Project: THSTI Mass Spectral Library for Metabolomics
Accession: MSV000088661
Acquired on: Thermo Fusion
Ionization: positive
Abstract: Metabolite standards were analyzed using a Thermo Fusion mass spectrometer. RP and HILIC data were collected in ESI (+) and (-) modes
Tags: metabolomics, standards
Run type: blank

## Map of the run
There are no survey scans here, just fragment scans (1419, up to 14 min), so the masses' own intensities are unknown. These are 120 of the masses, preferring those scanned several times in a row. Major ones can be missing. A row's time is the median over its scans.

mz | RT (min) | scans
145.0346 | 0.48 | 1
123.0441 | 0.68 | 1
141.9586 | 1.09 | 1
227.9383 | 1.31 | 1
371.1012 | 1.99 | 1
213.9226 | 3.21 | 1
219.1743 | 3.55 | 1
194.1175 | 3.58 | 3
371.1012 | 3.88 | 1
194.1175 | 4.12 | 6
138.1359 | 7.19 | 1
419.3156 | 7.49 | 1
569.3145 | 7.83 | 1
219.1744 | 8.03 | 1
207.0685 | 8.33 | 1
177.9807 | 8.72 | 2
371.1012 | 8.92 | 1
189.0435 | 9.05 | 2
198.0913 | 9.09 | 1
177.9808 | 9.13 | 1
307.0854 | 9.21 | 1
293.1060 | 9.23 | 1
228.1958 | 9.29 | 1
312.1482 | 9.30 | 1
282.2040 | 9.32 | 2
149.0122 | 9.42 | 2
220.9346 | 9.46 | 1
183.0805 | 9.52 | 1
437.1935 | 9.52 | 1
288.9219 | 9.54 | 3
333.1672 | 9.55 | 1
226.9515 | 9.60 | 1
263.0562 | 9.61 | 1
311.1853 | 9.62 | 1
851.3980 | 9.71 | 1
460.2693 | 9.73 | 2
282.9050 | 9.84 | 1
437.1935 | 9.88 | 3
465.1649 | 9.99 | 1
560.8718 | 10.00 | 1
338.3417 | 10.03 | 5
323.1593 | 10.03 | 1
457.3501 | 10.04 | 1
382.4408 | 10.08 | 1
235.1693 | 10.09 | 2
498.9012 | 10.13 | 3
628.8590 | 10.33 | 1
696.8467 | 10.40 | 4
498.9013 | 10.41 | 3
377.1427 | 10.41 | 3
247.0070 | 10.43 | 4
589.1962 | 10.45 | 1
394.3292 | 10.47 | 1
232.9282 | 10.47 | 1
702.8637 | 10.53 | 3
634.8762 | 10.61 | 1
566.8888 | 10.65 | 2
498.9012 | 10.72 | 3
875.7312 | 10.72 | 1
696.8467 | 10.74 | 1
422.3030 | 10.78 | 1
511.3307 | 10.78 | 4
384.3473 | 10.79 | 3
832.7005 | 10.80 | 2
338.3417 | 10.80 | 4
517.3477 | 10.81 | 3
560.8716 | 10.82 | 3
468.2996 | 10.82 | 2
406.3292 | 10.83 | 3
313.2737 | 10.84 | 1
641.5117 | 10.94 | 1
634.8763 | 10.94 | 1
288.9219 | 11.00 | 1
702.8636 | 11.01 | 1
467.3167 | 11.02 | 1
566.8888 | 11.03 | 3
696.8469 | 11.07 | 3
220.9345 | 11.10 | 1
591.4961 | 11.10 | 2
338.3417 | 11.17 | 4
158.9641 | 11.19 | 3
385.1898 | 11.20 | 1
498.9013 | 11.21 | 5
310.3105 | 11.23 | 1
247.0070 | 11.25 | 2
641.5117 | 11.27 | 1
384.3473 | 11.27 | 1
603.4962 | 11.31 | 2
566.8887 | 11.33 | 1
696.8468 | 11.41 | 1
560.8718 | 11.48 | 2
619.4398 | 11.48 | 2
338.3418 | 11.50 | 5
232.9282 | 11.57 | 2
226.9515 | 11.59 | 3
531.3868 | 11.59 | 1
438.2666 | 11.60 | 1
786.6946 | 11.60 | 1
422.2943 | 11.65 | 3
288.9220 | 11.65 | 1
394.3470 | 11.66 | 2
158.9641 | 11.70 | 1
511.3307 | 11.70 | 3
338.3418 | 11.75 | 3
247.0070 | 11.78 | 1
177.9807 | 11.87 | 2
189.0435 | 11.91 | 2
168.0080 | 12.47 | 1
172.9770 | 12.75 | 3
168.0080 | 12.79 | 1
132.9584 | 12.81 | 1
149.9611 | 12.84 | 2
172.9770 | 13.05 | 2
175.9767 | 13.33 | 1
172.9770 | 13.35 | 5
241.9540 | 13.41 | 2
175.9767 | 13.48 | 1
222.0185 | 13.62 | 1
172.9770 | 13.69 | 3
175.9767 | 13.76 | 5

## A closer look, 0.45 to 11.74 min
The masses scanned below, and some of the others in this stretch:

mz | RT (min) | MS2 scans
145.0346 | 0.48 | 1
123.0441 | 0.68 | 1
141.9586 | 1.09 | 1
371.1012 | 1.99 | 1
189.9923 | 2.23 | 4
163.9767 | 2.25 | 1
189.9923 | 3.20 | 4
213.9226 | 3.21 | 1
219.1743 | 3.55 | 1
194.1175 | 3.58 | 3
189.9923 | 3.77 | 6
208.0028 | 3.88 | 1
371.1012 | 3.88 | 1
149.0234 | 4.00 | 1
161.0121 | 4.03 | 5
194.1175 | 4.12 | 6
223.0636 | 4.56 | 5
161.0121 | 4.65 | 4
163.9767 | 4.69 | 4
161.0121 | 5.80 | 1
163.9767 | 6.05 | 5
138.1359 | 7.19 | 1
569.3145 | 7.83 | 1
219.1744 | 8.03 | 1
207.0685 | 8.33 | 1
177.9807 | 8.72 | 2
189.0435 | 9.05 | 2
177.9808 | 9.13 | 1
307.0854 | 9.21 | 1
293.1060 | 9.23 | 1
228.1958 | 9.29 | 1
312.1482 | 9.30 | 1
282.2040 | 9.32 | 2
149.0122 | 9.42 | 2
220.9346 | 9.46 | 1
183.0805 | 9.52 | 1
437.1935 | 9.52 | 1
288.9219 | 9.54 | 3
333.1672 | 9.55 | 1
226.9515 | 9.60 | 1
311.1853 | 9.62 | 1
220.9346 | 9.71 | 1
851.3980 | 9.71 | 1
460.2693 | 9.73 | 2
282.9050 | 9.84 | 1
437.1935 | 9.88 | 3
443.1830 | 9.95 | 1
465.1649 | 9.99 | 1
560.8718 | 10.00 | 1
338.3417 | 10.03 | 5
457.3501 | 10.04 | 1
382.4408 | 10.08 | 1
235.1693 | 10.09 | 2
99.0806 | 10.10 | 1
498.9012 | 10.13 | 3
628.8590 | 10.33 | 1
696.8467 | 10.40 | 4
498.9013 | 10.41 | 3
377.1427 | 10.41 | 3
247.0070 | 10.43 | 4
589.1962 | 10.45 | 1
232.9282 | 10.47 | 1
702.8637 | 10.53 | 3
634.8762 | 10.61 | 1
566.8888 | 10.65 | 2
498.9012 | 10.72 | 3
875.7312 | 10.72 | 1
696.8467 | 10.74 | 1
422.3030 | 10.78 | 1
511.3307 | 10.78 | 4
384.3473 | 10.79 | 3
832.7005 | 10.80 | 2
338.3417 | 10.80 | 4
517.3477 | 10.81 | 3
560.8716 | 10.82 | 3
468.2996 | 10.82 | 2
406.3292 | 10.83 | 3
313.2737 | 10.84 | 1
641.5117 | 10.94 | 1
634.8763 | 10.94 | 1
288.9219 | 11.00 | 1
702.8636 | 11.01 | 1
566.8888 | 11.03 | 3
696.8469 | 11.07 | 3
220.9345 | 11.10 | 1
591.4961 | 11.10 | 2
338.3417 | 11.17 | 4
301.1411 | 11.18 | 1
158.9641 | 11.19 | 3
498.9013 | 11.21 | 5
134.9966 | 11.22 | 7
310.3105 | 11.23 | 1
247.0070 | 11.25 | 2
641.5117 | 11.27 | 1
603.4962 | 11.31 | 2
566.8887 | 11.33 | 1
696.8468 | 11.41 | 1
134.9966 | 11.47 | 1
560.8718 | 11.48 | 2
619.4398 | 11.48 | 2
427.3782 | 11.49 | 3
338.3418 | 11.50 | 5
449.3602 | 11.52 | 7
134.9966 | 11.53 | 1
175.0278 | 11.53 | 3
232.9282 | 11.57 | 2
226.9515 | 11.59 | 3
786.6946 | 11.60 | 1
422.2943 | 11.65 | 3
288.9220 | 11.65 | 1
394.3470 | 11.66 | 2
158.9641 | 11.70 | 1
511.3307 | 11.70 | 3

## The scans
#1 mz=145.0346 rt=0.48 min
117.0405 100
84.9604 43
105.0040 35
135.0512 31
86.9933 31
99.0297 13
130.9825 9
Mass differences fit CO to 117.0405, CH2O2 to 99.0297.

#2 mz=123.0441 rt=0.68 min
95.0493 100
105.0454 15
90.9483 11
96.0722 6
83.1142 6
Ion C7H7O2+, likely [M+H]+ of C7H6O2; structure open.
Assigned peaks: 95.0493 C6H7O+ (CO lost)

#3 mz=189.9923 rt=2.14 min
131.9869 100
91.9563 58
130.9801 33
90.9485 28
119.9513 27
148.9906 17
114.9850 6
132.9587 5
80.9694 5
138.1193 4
Reads as inorganic or metal-containing ion.

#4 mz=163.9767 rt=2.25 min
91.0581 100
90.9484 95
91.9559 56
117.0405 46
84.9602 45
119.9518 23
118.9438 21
Reads as inorganic or metal-containing ion.

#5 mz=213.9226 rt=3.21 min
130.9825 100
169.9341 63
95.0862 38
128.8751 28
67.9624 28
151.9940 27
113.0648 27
Reads as inorganic or metal-containing ion.

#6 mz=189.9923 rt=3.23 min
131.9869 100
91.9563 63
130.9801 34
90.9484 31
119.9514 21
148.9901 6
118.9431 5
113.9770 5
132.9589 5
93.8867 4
Reads as inorganic or metal-containing ion.

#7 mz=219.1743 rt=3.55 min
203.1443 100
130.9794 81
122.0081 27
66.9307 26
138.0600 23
Best ion formula, uncertain: C15H23O+. A better scan would help confirm this. Some main peaks are unassigned, so the spectrum may be mixed.

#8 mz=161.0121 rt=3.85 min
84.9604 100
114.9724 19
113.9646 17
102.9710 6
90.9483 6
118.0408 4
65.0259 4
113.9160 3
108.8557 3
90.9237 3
Reads as inorganic or metal-containing ion.

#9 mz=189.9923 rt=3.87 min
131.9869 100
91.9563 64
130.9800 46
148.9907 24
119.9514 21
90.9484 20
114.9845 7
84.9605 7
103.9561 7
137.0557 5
Reads as inorganic or metal-containing ion.

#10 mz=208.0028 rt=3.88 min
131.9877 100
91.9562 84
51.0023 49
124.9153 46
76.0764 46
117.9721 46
Reads as inorganic or metal-containing ion.

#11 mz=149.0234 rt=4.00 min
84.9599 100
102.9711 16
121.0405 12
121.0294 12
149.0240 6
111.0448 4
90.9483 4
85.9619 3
Reads as inorganic or metal-containing ion.

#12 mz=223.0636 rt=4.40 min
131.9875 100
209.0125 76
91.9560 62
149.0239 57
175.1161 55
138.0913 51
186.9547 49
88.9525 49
Likely iron adduct ion: FeC8H15N4+.

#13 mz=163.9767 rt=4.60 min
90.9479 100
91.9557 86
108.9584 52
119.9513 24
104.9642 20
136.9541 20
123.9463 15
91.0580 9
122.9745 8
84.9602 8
Reads as inorganic or metal-containing ion.

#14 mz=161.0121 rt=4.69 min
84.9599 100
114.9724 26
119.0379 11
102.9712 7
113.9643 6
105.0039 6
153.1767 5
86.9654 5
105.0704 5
Reads as inorganic or metal-containing ion.

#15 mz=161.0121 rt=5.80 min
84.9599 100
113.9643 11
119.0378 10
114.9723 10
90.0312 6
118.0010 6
Reads as inorganic or metal-containing ion.

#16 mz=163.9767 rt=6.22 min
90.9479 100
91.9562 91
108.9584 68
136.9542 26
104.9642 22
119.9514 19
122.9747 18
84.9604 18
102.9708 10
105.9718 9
Reads as inorganic or metal-containing ion.

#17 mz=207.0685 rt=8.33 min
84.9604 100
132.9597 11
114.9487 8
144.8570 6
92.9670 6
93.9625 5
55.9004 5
Reads as inorganic or metal-containing ion.

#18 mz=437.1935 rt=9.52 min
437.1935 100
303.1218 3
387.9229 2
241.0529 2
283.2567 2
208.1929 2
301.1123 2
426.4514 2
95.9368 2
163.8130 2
Best ion formula, uncertain: C24H30NaO6+.

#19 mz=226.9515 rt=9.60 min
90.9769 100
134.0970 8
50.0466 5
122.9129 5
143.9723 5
Reads as salt cluster ion.

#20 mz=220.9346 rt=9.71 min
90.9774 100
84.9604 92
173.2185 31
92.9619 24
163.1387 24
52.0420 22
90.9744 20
Reads as inorganic or metal-containing ion.

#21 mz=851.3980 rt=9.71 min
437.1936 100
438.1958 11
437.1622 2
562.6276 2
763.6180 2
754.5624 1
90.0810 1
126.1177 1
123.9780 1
Best ion formula, uncertain: C48H60NaO12+. Another ion of the same compound would help confirm this.
Assigned peaks: 437.1936 C24H30NaO6+

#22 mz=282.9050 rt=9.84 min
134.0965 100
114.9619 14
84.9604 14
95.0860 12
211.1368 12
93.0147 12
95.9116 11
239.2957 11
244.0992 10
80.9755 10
Unassigned.

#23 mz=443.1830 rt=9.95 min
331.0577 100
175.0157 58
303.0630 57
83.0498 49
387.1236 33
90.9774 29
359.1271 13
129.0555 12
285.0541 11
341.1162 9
Formula candidates: C26H28NaO5+ 0.10.

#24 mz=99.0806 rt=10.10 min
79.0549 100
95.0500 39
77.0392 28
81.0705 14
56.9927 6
Ion C6H11O+, likely [M+H]+ of C6H10O; structure open.

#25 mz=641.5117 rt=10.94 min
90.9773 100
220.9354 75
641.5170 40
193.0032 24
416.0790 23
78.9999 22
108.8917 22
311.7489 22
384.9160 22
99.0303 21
Reads as inorganic or metal-containing ion.

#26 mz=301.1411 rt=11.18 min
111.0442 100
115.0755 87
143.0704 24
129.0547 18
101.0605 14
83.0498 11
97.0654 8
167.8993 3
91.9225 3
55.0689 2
Best ion formula, uncertain: C16H22NaO4+. A better scan would help confirm this.
Assigned peaks: 83.0498 C5H7O+; 97.0654 C6H9O+; 101.0605 C5H9O2+; 111.0442 C6H7O2+; 115.0755 C6H11O2+; 129.0547 C6H9O3+; 143.0704 C7H11O3+

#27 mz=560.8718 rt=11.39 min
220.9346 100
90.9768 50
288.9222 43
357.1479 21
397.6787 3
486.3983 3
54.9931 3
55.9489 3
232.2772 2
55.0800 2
Reads as inorganic or metal-containing ion.

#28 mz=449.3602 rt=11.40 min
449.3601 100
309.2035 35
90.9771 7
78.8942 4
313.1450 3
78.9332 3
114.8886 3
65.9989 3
Ion C26H50NaO4+, likely [M+Na]+ of C26H50O4; structure open. Class: Fatty Acyls. A better scan would help confirm this.
Structure candidates for C26H50O4 [M+Na]+, most likely first: bis(8-methylnonyl) hexanedioate, CC(C)CCCCCCCOC(=O)CCCCC(=O)OCCCCCCCC(C)C 22%; bis(2-propylheptyl) hexanedioate, CCCCCC(CCC)COC(=O)CCCCC(=O)OCC(CCC)CCCCC 12%; bis(2-ethyloctyl) hexanedioate, CCCCCCC(CC)COC(=O)CCCCC(=O)OCC(CC)CCCCCC 4%; bis(5-methyl-2-propan-2-ylhexyl) hexanedioate, CC(C)CCC(COC(=O)CCCCC(=O)OCC(CCC(C)C)C(C)C)C(C)C 4%; none of these 58%
Assigned peaks: 309.2035 C16H30NaO4+; 449.3601 precursor

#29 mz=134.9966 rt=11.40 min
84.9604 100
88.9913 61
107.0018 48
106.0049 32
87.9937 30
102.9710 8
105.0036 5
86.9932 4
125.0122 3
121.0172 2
Likely calcium adduct ion: CaC2H7O4+.

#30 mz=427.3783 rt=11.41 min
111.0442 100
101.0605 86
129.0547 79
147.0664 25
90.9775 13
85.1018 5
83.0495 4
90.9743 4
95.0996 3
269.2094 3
Ion C26H51O4+, likely [M+H]+ of C26H50O4; structure open. Class: Fatty Acyls.
Structure candidates for C26H50O4 [M+H]+, most likely first: bis(8-methylnonyl) hexanedioate, CC(C)CCCCCCCOC(=O)CCCCC(=O)OCCCCCCCC(C)C 21%; didecyl hexanedioate, CCCCCCCCCCOC(=O)CCCCC(=O)OCCCCCCCCCC 8%; bis(5-methyl-2-propan-2-ylhexyl) hexanedioate, CC(C)CCC(COC(=O)CCCCC(=O)OCC(CCC(C)C)C(C)C)C(C)C 3%; none of these 68%
Assigned peaks: 83.0495 C5H7O+; 85.1018 C6H13+; 101.0605 C5H9O2+; 111.0442 C6H7O2+; 129.0547 C6H9O3+

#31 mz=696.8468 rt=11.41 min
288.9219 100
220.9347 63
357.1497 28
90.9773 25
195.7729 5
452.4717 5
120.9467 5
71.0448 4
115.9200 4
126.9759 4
Reads as inorganic or metal-containing ion.

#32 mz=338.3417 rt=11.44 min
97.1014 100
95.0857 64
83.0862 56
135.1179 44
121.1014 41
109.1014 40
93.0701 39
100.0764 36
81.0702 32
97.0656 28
Ion C22H44NO+, likely [M+H]+ of C22H43NO; structure open. Class: Fatty Acyls.
Assigned peaks: 81.0702 C6H9+; 83.0862 C6H11+; 93.0701 C7H9+; 95.0857 C7H11+; 97.0656 C6H9O+; 97.1014 C7H13+; 100.0764 C5H10NO+; 109.1014 C8H13+; 121.1014 C9H13+

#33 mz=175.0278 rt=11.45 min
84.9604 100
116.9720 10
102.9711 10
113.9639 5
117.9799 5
Reads as inorganic or metal-containing ion. A better scan would help confirm this.

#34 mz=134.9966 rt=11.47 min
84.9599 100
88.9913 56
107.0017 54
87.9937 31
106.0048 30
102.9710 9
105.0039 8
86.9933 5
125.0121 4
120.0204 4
Likely calcium adduct ion: CaC2H7O4+.

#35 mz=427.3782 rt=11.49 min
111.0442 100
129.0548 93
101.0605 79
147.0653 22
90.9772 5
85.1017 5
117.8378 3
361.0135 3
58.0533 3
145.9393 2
Ion C26H51O4+, likely [M+H]+ of C26H50O4; structure open. Class: Fatty Acyls.
Structure candidates for C26H50O4 [M+H]+, most likely first: bis(8-methylnonyl) hexanedioate, CC(C)CCCCCCCOC(=O)CCCCC(=O)OCCCCCCCC(C)C 21%; didecyl hexanedioate, CCCCCCCCCCOC(=O)CCCCC(=O)OCCCCCCCCCC 8%; bis(5-methyl-2-propan-2-ylhexyl) hexanedioate, CC(C)CCC(COC(=O)CCCCC(=O)OCC(CCC(C)C)C(C)C)C(C)C 3%; none of these 68%
Assigned peaks: 85.1017 C6H13+; 101.0605 C5H9O2+; 111.0442 C6H7O2+; 129.0548 C6H9O3+; 147.0653 C6H11O4+

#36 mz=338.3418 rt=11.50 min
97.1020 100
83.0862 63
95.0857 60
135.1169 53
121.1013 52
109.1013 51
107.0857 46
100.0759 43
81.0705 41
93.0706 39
Ion C22H44NO+, likely [M+H]+ of C22H43NO; structure open. Class: Fatty Acyls.
Assigned peaks: 81.0705 C6H9+; 83.0862 C6H11+; 93.0706 C7H9+; 95.0857 C7H11+; 97.1020 C7H13+; 100.0759 C5H10NO+; 107.0857 C8H11+; 109.1013 C8H13+; 121.1013 C9H13+; 135.1169 C10H15+

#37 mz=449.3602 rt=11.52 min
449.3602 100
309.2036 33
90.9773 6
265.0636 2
Ion C26H50NaO4+, likely [M+Na]+ of C26H50O4; structure open. Class: Fatty Acyls.
Assigned peaks: 309.2036 C16H30NaO4+; 449.3602 precursor

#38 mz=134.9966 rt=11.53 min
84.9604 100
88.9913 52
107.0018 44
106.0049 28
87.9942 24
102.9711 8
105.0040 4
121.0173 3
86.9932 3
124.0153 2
Likely calcium adduct ion: CaC2H7O4+.

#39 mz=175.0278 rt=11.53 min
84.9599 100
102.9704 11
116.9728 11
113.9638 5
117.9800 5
Reads as inorganic or metal-containing ion. A better scan would help confirm this.

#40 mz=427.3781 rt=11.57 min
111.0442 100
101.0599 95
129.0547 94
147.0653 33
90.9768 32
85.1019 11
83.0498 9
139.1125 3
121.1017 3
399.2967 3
Ion C26H51O4+, likely [M+H]+ of C26H50O4; structure open. Class: Fatty Acyls.
Structure candidates for C26H50O4 [M+H]+, most likely first: bis(8-methylnonyl) hexanedioate, CC(C)CCCCCCCOC(=O)CCCCC(=O)OCCCCCCCC(C)C 21%; didecyl hexanedioate, CCCCCCCCCCOC(=O)CCCCC(=O)OCCCCCCCCCC 8%; bis(5-methyl-2-propan-2-ylhexyl) hexanedioate, CC(C)CCC(COC(=O)CCCCC(=O)OCC(CCC(C)C)C(C)C)C(C)C 3%; none of these 68%
Assigned peaks: 83.0498 C5H7O+; 85.1019 C6H13+; 101.0599 C5H9O2+; 111.0442 C6H7O2+; 129.0547 C6H9O3+; 147.0653 C6H11O4+

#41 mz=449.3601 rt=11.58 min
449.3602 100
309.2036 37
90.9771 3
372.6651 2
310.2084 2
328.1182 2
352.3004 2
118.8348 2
Best ion formula, uncertain: C26H50NaO4+. A better scan would help confirm this.
Structure candidates for C26H50O4 [M+Na]+, most likely first: bis(8-methylnonyl) hexanedioate, CC(C)CCCCCCCOC(=O)CCCCC(=O)OCCCCCCCC(C)C 28%; 10-O-decan-2-yl 1-O-hexyl decanedioate, CCCCCCCCC(C)OC(=O)CCCCCCCCC(=O)OCCCCCC 4%; Dioctyl sebacate, CCCCCCCCOC(=O)CCCCCCCCC(=O)OCCCCCCCC 3%; didecyl hexanedioate, CCCCCCCCCCOC(=O)CCCCC(=O)OCCCCCCCCCC 3%; 10-O-decan-2-yl 1-O-(4-methylpentyl) decanedioate, CCCCCCCCC(C)OC(=O)CCCCCCCCC(=O)OCCCC(C)C 3%; none of these 59%
Assigned peaks: 309.2036 C16H30NaO4+; 449.3602 precursor

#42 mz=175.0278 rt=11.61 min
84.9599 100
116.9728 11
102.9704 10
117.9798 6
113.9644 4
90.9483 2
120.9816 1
Reads as inorganic or metal-containing ion.

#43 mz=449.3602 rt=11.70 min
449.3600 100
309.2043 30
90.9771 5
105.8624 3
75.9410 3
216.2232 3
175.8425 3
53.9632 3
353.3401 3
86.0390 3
Ion C26H50NaO4+, likely [M+Na]+ of C26H50O4; structure open. Class: Fatty Acyls. A better scan would help confirm this.
Structure candidates for C26H50O4 [M+Na]+, most likely first: bis(8-methylnonyl) hexanedioate, CC(C)CCCCCCCOC(=O)CCCCC(=O)OCCCCCCCC(C)C 22%; bis(2-propylheptyl) hexanedioate, CCCCCC(CCC)COC(=O)CCCCC(=O)OCC(CCC)CCCCC 12%; bis(2-ethyloctyl) hexanedioate, CCCCCCC(CC)COC(=O)CCCCC(=O)OCC(CC)CCCCCC 4%; bis(5-methyl-2-propan-2-ylhexyl) hexanedioate, CC(C)CCC(COC(=O)CCCCC(=O)OCC(CCC(C)C)C(C)C)C(C)C 4%; none of these 58%
Assigned peaks: 309.2043 C16H30NaO4+; 449.3600 precursor

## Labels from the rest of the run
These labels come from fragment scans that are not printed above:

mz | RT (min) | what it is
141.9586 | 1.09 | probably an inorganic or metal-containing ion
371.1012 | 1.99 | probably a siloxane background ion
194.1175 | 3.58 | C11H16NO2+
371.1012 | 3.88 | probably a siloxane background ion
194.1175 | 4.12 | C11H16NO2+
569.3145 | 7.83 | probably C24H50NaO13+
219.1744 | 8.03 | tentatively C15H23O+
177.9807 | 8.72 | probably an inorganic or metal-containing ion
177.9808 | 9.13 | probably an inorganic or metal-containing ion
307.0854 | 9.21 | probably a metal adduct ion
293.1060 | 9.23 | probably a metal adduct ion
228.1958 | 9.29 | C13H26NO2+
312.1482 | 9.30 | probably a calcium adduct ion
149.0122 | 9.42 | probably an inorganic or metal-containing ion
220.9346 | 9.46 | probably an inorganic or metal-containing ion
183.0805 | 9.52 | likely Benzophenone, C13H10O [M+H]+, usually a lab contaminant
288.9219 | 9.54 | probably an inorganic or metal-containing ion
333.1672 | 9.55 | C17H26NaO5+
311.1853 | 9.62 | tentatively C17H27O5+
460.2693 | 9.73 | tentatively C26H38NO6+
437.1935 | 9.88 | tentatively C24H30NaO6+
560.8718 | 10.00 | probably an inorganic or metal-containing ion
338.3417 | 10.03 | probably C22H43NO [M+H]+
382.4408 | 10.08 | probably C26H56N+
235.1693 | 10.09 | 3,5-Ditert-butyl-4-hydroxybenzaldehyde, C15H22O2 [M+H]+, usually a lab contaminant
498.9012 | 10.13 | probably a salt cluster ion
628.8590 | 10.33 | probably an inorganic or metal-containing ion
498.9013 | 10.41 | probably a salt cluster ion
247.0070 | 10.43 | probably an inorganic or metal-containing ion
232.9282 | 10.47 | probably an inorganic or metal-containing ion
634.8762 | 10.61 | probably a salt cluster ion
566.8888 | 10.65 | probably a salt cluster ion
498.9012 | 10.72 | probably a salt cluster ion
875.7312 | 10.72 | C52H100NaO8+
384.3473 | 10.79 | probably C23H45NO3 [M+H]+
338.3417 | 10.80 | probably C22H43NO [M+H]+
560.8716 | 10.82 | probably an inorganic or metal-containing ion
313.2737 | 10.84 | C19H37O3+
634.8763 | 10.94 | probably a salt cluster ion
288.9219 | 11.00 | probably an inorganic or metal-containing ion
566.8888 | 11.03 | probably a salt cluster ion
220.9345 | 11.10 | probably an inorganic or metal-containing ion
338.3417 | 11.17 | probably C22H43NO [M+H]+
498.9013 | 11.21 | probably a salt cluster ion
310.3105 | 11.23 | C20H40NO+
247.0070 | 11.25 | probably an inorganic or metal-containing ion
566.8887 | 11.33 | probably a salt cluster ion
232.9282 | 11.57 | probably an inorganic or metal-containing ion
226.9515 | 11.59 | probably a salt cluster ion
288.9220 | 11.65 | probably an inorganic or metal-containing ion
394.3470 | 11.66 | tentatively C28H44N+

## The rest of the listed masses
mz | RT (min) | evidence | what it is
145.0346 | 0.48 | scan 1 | not assigned
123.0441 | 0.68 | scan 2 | probably C7H6O2 [M+H]+
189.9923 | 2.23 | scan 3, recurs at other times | probably an inorganic or metal-containing ion (perhaps background, or a peak's tail)
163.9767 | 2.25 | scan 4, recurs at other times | probably an inorganic or metal-containing ion (perhaps background, or a peak's tail)
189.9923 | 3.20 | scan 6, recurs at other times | probably an inorganic or metal-containing ion (perhaps background, or a peak's tail)
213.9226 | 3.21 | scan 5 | probably an inorganic or metal-containing ion
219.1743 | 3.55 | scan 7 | tentatively C15H23O+ (the spectrum may be mixed)
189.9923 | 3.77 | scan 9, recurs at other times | probably an inorganic or metal-containing ion (perhaps background, or a peak's tail)
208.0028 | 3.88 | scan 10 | probably an inorganic or metal-containing ion
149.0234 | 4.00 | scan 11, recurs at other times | probably an inorganic or metal-containing ion (perhaps background, or a peak's tail)
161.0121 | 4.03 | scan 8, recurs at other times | probably an inorganic or metal-containing ion (perhaps background, or a peak's tail)
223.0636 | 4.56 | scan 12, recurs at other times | probably an iron adduct ion (perhaps background, or a peak's tail)
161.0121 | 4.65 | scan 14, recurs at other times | probably an inorganic or metal-containing ion (perhaps background, or a peak's tail)
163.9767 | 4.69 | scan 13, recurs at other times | probably an inorganic or metal-containing ion (perhaps background, or a peak's tail)
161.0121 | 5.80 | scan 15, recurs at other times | probably an inorganic or metal-containing ion (perhaps background, or a peak's tail)
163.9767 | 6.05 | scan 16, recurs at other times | probably an inorganic or metal-containing ion (perhaps background, or a peak's tail)
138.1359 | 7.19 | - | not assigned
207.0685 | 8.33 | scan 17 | probably an inorganic or metal-containing ion
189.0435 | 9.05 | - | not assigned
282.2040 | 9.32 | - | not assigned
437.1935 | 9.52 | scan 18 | tentatively C24H30NaO6+
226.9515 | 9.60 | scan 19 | probably a salt cluster ion
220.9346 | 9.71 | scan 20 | probably an inorganic or metal-containing ion
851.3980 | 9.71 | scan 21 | tentatively C48H60NaO12+
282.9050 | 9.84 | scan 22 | not assigned
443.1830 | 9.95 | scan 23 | not assigned
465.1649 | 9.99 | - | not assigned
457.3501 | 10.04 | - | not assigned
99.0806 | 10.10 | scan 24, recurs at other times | probably C6H10O [M+H]+ (perhaps background, or a peak's tail)
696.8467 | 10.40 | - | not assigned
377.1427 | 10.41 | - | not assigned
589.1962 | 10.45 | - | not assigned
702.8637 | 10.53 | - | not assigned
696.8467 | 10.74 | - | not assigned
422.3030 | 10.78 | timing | probably [M+K]+ of the molecule that gives 384.3473 (C23H45NO3)
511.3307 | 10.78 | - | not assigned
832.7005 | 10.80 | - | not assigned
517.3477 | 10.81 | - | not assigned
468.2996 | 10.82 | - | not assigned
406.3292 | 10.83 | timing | probably [M+Na]+ of the molecule that gives 384.3473 (C23H45NO3)
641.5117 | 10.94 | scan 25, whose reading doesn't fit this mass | not assigned
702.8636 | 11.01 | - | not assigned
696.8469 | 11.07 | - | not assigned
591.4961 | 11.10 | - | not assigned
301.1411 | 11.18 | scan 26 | tentatively C16H22NaO4+
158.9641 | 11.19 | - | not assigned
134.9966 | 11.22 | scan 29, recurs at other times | probably a calcium adduct ion (perhaps background, or a peak's tail)
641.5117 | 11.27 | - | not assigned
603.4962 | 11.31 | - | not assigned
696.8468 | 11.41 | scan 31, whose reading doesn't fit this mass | not assigned
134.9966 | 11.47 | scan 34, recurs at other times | probably a calcium adduct ion (perhaps background, or a peak's tail)
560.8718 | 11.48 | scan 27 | probably an inorganic or metal-containing ion
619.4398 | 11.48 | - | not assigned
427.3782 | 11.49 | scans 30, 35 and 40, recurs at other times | probably C26H50O4 [M+H]+ (perhaps background, or a peak's tail)
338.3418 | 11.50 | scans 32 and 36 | probably C22H43NO [M+H]+
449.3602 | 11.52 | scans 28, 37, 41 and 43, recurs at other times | probably C26H50O4 [M+Na]+ (perhaps background, or a peak's tail)
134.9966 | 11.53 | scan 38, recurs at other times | probably a calcium adduct ion (perhaps background, or a peak's tail)
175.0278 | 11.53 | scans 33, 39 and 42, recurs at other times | probably an inorganic or metal-containing ion (perhaps background, or a peak's tail)
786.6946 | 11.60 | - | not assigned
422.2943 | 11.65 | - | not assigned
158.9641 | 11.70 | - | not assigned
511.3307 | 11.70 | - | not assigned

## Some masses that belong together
- At 10.79 min, 3 masses probably come from one molecule, C23H45NO3: 384.3473 [M+H]+, 406.3292 [M+Na]+ and 422.3030 [M+K]+.